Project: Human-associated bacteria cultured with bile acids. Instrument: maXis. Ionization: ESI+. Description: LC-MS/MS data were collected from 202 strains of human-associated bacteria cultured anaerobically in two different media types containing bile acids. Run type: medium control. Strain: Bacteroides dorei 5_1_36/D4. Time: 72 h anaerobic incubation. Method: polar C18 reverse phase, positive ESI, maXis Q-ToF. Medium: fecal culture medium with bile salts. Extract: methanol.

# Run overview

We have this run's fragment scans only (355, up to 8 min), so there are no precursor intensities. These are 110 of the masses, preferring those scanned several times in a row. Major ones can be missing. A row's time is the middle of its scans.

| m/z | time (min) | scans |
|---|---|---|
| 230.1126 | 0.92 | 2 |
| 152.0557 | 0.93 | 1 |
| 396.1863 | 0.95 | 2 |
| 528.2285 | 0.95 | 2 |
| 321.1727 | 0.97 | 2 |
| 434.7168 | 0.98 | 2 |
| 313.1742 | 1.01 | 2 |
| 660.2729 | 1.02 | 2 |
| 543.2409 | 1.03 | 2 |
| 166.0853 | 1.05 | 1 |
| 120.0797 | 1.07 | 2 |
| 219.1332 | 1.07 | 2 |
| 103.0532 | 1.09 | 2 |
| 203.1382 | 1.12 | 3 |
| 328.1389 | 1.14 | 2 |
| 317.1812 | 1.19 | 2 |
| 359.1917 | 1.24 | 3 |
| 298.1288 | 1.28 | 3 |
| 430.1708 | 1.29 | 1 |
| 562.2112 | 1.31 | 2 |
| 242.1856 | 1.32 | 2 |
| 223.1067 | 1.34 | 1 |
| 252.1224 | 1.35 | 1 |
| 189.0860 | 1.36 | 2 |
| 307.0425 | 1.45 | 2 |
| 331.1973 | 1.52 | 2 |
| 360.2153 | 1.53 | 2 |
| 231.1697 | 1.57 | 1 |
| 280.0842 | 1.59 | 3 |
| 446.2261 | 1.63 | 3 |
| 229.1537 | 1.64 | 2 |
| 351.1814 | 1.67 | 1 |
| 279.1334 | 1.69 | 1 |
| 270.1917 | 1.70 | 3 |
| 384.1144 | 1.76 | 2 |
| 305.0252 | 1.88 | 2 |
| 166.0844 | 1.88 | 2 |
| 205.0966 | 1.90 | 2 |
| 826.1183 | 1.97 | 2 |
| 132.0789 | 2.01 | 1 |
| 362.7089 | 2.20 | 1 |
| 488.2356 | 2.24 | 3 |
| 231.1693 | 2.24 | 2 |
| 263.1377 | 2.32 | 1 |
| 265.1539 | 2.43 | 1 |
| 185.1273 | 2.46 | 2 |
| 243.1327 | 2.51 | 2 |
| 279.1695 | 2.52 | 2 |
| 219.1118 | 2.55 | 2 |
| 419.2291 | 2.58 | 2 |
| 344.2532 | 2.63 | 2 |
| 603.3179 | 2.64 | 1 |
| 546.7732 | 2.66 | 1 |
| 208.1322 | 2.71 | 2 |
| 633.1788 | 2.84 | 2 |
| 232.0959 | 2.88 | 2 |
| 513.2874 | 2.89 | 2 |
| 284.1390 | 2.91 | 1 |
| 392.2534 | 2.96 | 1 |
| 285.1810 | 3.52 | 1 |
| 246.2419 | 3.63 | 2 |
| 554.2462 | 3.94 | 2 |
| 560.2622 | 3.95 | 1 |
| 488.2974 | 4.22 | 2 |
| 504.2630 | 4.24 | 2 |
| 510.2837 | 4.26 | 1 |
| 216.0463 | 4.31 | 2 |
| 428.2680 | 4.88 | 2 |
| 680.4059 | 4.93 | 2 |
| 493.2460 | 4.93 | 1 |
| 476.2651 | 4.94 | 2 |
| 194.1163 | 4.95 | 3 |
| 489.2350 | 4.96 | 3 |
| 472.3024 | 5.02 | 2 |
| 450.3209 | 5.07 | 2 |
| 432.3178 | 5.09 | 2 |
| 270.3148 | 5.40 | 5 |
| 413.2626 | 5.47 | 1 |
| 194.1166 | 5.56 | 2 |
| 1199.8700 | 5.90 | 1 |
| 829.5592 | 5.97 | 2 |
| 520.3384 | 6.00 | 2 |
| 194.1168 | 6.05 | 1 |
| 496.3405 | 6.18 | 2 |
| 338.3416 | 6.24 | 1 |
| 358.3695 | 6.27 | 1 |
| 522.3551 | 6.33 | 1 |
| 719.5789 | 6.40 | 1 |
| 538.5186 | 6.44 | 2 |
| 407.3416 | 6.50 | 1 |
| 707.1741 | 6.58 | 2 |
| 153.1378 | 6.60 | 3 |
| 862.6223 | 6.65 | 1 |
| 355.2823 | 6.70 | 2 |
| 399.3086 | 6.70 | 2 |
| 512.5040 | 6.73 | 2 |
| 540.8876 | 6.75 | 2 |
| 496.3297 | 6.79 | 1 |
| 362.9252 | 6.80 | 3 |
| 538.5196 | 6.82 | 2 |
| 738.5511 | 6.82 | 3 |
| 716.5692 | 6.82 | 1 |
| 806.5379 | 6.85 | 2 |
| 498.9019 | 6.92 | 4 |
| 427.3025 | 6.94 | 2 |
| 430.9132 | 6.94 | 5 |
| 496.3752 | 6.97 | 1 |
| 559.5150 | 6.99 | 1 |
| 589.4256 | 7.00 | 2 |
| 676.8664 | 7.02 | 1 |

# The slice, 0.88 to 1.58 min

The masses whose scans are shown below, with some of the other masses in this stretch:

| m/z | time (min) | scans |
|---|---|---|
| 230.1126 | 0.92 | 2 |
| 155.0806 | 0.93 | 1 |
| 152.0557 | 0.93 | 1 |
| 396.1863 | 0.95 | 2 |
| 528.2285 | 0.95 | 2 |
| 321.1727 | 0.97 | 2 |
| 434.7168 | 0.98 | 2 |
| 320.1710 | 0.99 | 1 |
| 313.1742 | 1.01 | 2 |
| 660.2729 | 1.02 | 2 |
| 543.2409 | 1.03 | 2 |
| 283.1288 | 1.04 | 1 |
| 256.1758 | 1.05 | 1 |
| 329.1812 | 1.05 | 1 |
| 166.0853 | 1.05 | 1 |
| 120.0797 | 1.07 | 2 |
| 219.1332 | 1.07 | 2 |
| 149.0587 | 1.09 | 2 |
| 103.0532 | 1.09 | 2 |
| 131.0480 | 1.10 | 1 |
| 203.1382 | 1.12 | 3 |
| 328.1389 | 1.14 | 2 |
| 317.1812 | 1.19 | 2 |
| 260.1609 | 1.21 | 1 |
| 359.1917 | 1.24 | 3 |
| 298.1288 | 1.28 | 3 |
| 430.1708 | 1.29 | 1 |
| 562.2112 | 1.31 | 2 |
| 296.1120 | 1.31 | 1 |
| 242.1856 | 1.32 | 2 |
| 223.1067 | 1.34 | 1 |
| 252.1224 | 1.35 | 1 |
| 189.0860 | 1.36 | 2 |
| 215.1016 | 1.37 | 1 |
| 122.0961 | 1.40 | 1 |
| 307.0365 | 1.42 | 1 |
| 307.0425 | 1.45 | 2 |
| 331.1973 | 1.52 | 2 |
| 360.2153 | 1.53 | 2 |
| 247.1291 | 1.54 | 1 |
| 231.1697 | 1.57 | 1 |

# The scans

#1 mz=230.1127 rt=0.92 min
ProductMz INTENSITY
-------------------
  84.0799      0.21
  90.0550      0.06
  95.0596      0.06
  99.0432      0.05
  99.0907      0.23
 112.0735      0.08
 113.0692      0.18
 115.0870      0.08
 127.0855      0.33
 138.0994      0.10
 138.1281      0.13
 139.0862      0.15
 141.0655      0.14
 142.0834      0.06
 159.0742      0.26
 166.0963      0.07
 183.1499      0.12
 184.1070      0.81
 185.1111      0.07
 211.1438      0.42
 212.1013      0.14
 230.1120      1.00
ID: Tentative composition C9H16N3O4+. This scan alone may not settle the call.

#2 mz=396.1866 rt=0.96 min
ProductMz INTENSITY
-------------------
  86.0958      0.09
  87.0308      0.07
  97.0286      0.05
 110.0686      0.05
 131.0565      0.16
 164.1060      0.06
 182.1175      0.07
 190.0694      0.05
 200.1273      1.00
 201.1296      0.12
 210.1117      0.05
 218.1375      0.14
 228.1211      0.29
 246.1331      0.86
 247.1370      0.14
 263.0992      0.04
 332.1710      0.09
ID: Assigned product ions: 332.1710 C15H26NO7+, 246.1331 C11H20NO5+, 218.1375 C10H20NO4+, 200.1273 C10H18NO3+. C16H30NO10+; most likely C16H29NO10 as [M+H]+. No structure assigned. Confidence 0.81.

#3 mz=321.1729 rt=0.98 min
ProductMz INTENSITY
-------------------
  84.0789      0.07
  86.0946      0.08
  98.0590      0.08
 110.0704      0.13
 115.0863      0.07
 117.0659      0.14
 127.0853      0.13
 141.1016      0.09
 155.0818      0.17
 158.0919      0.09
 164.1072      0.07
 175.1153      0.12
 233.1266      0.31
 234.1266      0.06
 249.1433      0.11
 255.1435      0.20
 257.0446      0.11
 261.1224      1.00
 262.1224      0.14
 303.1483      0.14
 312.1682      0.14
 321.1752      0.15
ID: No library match. Formula: undetermined. Neutral losses: C6H10O4 to 175.1153. Low-mass fragments fit 164.1072 C10H14NO+, 117.0659 C4H9N2O2+, 115.0863 C5H11N2O+, 110.0704 C5H8N3+.

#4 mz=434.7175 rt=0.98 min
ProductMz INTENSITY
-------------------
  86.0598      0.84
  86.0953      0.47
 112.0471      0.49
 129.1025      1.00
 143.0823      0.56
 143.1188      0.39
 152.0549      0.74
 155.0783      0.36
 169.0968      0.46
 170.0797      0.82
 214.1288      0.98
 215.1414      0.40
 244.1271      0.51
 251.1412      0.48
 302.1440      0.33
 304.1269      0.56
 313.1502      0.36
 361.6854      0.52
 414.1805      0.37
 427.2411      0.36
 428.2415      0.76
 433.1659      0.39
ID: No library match. Formula: undetermined. Low-mass fragments fit 143.1188 C7H15N2O+, 129.1025 C6H13N2O+, 86.0598 C4H8NO+.

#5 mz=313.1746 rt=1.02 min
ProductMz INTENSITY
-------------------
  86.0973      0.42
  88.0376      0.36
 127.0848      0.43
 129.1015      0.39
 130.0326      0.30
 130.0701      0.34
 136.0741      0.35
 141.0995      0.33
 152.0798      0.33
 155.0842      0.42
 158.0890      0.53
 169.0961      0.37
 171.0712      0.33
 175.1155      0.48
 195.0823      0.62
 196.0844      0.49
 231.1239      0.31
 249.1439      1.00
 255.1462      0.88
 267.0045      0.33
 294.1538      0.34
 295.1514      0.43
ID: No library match. Formula: undetermined. Low-mass fragments fit 86.0973 C5H12N+. Possible markers: 86.0973 (leucine or isoleucine immonium).

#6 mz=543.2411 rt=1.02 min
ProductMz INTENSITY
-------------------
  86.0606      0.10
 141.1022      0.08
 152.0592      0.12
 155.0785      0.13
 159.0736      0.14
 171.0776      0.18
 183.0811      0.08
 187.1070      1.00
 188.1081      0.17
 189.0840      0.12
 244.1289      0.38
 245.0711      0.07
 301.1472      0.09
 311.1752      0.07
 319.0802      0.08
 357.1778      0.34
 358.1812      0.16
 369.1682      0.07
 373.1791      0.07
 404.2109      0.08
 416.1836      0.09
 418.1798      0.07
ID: C22H35N6O10+; most likely C22H34N6O10 as [M+H]+. No structure assigned. This scan alone may not settle the call. Confidence 0.87.

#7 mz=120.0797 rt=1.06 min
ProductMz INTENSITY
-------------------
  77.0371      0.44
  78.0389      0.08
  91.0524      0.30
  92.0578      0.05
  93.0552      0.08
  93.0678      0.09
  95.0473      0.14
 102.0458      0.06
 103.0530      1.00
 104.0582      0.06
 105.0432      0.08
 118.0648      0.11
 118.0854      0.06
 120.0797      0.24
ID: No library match. Formula: undetermined. Neutral losses: NH3 to 103.0530. Low-mass fragments fit 118.0648 C8H8N+, 93.0552 C3H9O3+.

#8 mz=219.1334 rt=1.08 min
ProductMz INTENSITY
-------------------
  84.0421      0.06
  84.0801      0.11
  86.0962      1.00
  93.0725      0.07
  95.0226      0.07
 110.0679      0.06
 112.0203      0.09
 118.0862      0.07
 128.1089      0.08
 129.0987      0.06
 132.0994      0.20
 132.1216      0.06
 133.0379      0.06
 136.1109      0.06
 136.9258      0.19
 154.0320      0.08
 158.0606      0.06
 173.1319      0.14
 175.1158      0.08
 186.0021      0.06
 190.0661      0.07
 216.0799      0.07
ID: Peaks explained: 118.0862 C5H12NO2+, 86.0962 C5H12N+, 84.0801 C5H10N+. C9H19N2O4+; most likely C9H18N2O4 as [M+H]+. No structure assigned. Confidence 0.77. Likely class: Carboxylic acids and derivatives.

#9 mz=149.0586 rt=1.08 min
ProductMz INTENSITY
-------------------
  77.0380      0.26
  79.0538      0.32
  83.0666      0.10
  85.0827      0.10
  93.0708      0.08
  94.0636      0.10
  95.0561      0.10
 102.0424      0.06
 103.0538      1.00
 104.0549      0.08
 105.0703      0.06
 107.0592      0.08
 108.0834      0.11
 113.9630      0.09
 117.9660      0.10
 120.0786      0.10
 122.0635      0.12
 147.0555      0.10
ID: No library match. Formula: undetermined. Neutral losses: CH2O2 to 103.0538. Low-mass fragments fit 105.0703 C8H9+, 103.0538 C8H7+, 79.0538 C6H7+, 77.0380 C6H5+.

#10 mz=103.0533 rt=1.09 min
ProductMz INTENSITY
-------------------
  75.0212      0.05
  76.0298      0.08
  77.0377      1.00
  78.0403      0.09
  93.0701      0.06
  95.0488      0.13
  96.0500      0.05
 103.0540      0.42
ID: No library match. Formula: undetermined. Low-mass fragments fit 77.0377 C6H5+.

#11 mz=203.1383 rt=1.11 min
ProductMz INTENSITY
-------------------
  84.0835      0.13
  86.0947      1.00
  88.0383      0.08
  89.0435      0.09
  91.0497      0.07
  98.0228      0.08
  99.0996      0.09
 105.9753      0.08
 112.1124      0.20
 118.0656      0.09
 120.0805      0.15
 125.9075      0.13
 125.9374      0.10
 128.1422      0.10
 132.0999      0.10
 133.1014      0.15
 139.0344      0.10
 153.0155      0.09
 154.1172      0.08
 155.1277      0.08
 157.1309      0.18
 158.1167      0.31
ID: Fragment formulas: 158.1167 C8H16NO2+, 120.0805 C8H10N+, 118.0656 C8H8N+, 112.1124 C7H14N+. Tentative composition C9H19N2O3+. Some main peaks are unassigned, so the spectrum may be mixed.

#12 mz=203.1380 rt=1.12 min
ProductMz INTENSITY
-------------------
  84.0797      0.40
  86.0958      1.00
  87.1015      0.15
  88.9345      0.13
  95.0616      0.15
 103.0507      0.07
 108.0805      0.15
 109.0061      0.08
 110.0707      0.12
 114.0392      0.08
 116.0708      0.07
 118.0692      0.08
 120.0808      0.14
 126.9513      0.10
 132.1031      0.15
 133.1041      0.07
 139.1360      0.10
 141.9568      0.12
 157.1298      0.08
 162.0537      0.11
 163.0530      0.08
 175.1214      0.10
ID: Fragment formulas: 120.0808 C8H10N+, 108.0805 C7H10N+, 86.0958 C5H12N+. Tentative composition C9H19N2O3+.

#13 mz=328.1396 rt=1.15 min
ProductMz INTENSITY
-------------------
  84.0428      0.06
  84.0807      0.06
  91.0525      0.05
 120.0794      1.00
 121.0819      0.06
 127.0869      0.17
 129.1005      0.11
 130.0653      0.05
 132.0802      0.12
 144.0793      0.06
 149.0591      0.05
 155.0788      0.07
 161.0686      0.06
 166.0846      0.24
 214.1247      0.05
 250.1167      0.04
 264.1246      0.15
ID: The ion is C15H22NO7+. This scan alone may not settle the call.

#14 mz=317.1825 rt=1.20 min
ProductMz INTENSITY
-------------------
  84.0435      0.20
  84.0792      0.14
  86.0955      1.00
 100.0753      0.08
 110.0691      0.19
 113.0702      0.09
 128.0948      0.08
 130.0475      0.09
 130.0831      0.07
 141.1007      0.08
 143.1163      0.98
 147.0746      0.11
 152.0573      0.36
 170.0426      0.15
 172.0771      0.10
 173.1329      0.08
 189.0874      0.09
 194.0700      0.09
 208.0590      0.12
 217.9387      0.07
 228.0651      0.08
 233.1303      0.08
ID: C13H25N4O5+; most likely C13H24N4O5 as [M+H]+. No structure assigned. This scan alone may not settle the call. Confidence 0.87.
Structure candidates for C13H24N4O5 [M+H]+, most likely first:
Gly-Leu-Gln, CC(C)CC(NC(=O)CN)C(=O)NC(CCC(N)=O)C(=O)O (14%)
Gly-Ile-Gln, CCC(C)C(NC(=O)CN)C(=O)NC(CCC(N)=O)C(=O)O (10%)
none of these (76%)

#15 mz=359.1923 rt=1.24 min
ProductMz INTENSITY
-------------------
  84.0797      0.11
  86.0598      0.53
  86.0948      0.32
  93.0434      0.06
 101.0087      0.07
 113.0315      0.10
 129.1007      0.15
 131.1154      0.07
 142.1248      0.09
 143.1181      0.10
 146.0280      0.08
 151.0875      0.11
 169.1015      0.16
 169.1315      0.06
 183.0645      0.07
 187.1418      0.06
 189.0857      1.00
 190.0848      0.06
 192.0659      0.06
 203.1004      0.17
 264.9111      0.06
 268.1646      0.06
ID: Tentative composition C15H27N4O6+. This scan alone may not settle the call.

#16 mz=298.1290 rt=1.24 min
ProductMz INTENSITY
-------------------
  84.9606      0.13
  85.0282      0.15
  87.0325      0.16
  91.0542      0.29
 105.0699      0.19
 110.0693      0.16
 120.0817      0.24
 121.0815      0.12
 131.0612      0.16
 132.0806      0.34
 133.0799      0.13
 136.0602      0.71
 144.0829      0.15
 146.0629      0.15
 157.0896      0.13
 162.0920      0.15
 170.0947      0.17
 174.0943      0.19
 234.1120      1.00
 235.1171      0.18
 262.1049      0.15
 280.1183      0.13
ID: Fragment formulas: 234.1120 C13H16NO3+, 136.0602 C4H10NO4+, 132.0806 C9H10N+, 91.0542 C7H7+. Tentative composition C14H20NO6+. Confidence 0.75.

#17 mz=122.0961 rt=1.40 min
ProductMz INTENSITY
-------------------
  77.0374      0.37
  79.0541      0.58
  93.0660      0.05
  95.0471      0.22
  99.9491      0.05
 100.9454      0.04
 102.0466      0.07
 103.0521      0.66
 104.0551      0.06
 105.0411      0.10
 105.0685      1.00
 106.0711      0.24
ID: Tentative composition C8H12N+. This scan alone may not settle the call.

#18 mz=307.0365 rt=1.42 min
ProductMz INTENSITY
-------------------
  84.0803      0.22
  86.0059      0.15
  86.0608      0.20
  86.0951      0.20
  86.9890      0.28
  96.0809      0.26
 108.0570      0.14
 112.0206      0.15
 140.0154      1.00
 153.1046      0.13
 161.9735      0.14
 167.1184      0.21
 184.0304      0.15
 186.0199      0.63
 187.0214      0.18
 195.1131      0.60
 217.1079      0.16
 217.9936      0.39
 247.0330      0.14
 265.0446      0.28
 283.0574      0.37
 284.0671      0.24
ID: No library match. Formula: undetermined. Low-mass fragments fit 96.0809 C6H10N+, 86.0608 C4H8NO+, 84.0803 C5H10N+. Possible markers: 84.0803 (lysine or pipecolate immonium).

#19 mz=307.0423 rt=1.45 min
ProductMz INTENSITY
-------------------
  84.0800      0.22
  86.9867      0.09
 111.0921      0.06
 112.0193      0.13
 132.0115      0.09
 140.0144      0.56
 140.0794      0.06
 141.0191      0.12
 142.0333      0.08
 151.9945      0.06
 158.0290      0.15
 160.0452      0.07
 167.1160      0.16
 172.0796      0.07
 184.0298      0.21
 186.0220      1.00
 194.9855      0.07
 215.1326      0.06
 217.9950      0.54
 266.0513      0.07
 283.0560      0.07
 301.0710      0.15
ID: C10H15N2O5S2+; most likely C10H14N2O5S2 as [M+H]+. No structure assigned. This scan alone may not settle the call. Confidence 0.72.

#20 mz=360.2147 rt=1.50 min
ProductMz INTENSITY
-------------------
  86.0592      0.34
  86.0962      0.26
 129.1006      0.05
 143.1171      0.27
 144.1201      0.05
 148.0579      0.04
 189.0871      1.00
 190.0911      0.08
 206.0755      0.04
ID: C16H30N3O6+; most likely C16H29N3O6 as [M+H]+. No structure assigned. This scan alone may not settle the call. Confidence 0.75.
Structure candidates for C16H29N3O6 [M+H]+, most likely first:
Leu-Val-Glu, CC(C)CC(N)C(=O)NC(C(=O)NC(CCC(=O)O)C(=O)O)C(C)C (9%)
Val-Ile-Glu, CCC(C)C(NC(=O)C(N)C(C)C)C(=O)NC(CCC(=O)O)C(=O)O (7%)
Ile-Val-Glu, CCC(C)C(N)C(=O)NC(C(=O)NC(CCC(=O)O)C(=O)O)C(C)C (6%)
none of these (78%)

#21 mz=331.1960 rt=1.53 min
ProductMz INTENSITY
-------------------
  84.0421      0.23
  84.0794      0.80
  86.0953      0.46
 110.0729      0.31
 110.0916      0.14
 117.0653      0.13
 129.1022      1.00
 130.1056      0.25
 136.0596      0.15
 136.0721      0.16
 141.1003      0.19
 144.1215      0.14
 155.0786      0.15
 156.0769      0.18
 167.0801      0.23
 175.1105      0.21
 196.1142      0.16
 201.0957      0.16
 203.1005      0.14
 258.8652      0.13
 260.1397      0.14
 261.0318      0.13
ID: Tentative composition C14H27N4O5+. This scan alone may not settle the call.

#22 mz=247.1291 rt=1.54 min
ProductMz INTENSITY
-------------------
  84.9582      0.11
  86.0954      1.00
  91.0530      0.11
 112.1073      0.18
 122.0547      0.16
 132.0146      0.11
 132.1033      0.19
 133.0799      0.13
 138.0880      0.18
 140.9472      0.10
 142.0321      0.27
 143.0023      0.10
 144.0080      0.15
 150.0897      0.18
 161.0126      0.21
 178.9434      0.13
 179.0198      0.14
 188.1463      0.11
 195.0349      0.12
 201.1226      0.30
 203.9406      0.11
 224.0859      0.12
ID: The ion is C10H19N2O5+. This scan alone may not settle the call. Some main peaks are unassigned, so the spectrum may be mixed.

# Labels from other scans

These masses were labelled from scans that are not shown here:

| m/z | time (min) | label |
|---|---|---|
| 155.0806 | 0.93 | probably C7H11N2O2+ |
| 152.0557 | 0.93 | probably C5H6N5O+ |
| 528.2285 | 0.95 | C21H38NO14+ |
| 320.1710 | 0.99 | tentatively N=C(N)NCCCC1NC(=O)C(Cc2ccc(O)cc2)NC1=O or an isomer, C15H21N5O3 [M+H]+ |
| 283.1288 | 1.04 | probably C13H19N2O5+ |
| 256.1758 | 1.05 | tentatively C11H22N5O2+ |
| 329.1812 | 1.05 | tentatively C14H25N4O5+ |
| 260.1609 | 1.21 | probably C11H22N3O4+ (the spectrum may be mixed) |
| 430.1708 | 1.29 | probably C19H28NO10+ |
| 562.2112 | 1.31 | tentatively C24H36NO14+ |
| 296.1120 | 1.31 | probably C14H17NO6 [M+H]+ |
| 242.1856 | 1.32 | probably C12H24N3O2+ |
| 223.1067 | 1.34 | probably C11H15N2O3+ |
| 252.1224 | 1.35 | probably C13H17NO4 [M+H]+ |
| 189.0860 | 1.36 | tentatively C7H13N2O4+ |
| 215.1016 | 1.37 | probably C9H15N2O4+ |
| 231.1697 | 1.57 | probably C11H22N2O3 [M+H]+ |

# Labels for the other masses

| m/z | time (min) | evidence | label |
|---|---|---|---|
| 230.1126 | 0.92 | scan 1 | tentatively C9H16N3O4+ |
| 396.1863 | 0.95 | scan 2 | probably C16H29NO10 [M+H]+ |
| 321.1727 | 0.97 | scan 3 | unknown |
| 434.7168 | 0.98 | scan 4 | unknown |
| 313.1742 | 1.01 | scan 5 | unknown |
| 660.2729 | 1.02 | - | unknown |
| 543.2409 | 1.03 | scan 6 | probably C22H34N6O10 [M+H]+ |
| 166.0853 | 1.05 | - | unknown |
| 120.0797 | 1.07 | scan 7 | unknown |
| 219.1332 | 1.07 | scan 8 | probably C9H18N2O4 [M+H]+ |
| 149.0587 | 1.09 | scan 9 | unknown |
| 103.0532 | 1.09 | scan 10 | unknown |
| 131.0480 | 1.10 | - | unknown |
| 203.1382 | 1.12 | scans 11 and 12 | tentatively C9H19N2O3+ (the spectrum may be mixed) |
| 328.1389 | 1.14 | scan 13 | probably C15H22NO7+ |
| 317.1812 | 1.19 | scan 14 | probably C13H24N4O5 [M+H]+ |
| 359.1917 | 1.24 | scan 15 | tentatively C15H27N4O6+ |
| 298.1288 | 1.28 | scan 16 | tentatively C14H20NO6+ |
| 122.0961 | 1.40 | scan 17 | tentatively C8H12N+ |
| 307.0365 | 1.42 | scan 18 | unknown |
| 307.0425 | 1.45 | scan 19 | probably C10H14N2O5S2 [M+H]+ |
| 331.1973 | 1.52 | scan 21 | tentatively C14H27N4O5+ |
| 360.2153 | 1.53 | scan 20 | probably C16H29N3O6 [M+H]+ |
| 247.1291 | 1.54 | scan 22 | probably C10H19N2O5+ (the spectrum may be mixed) |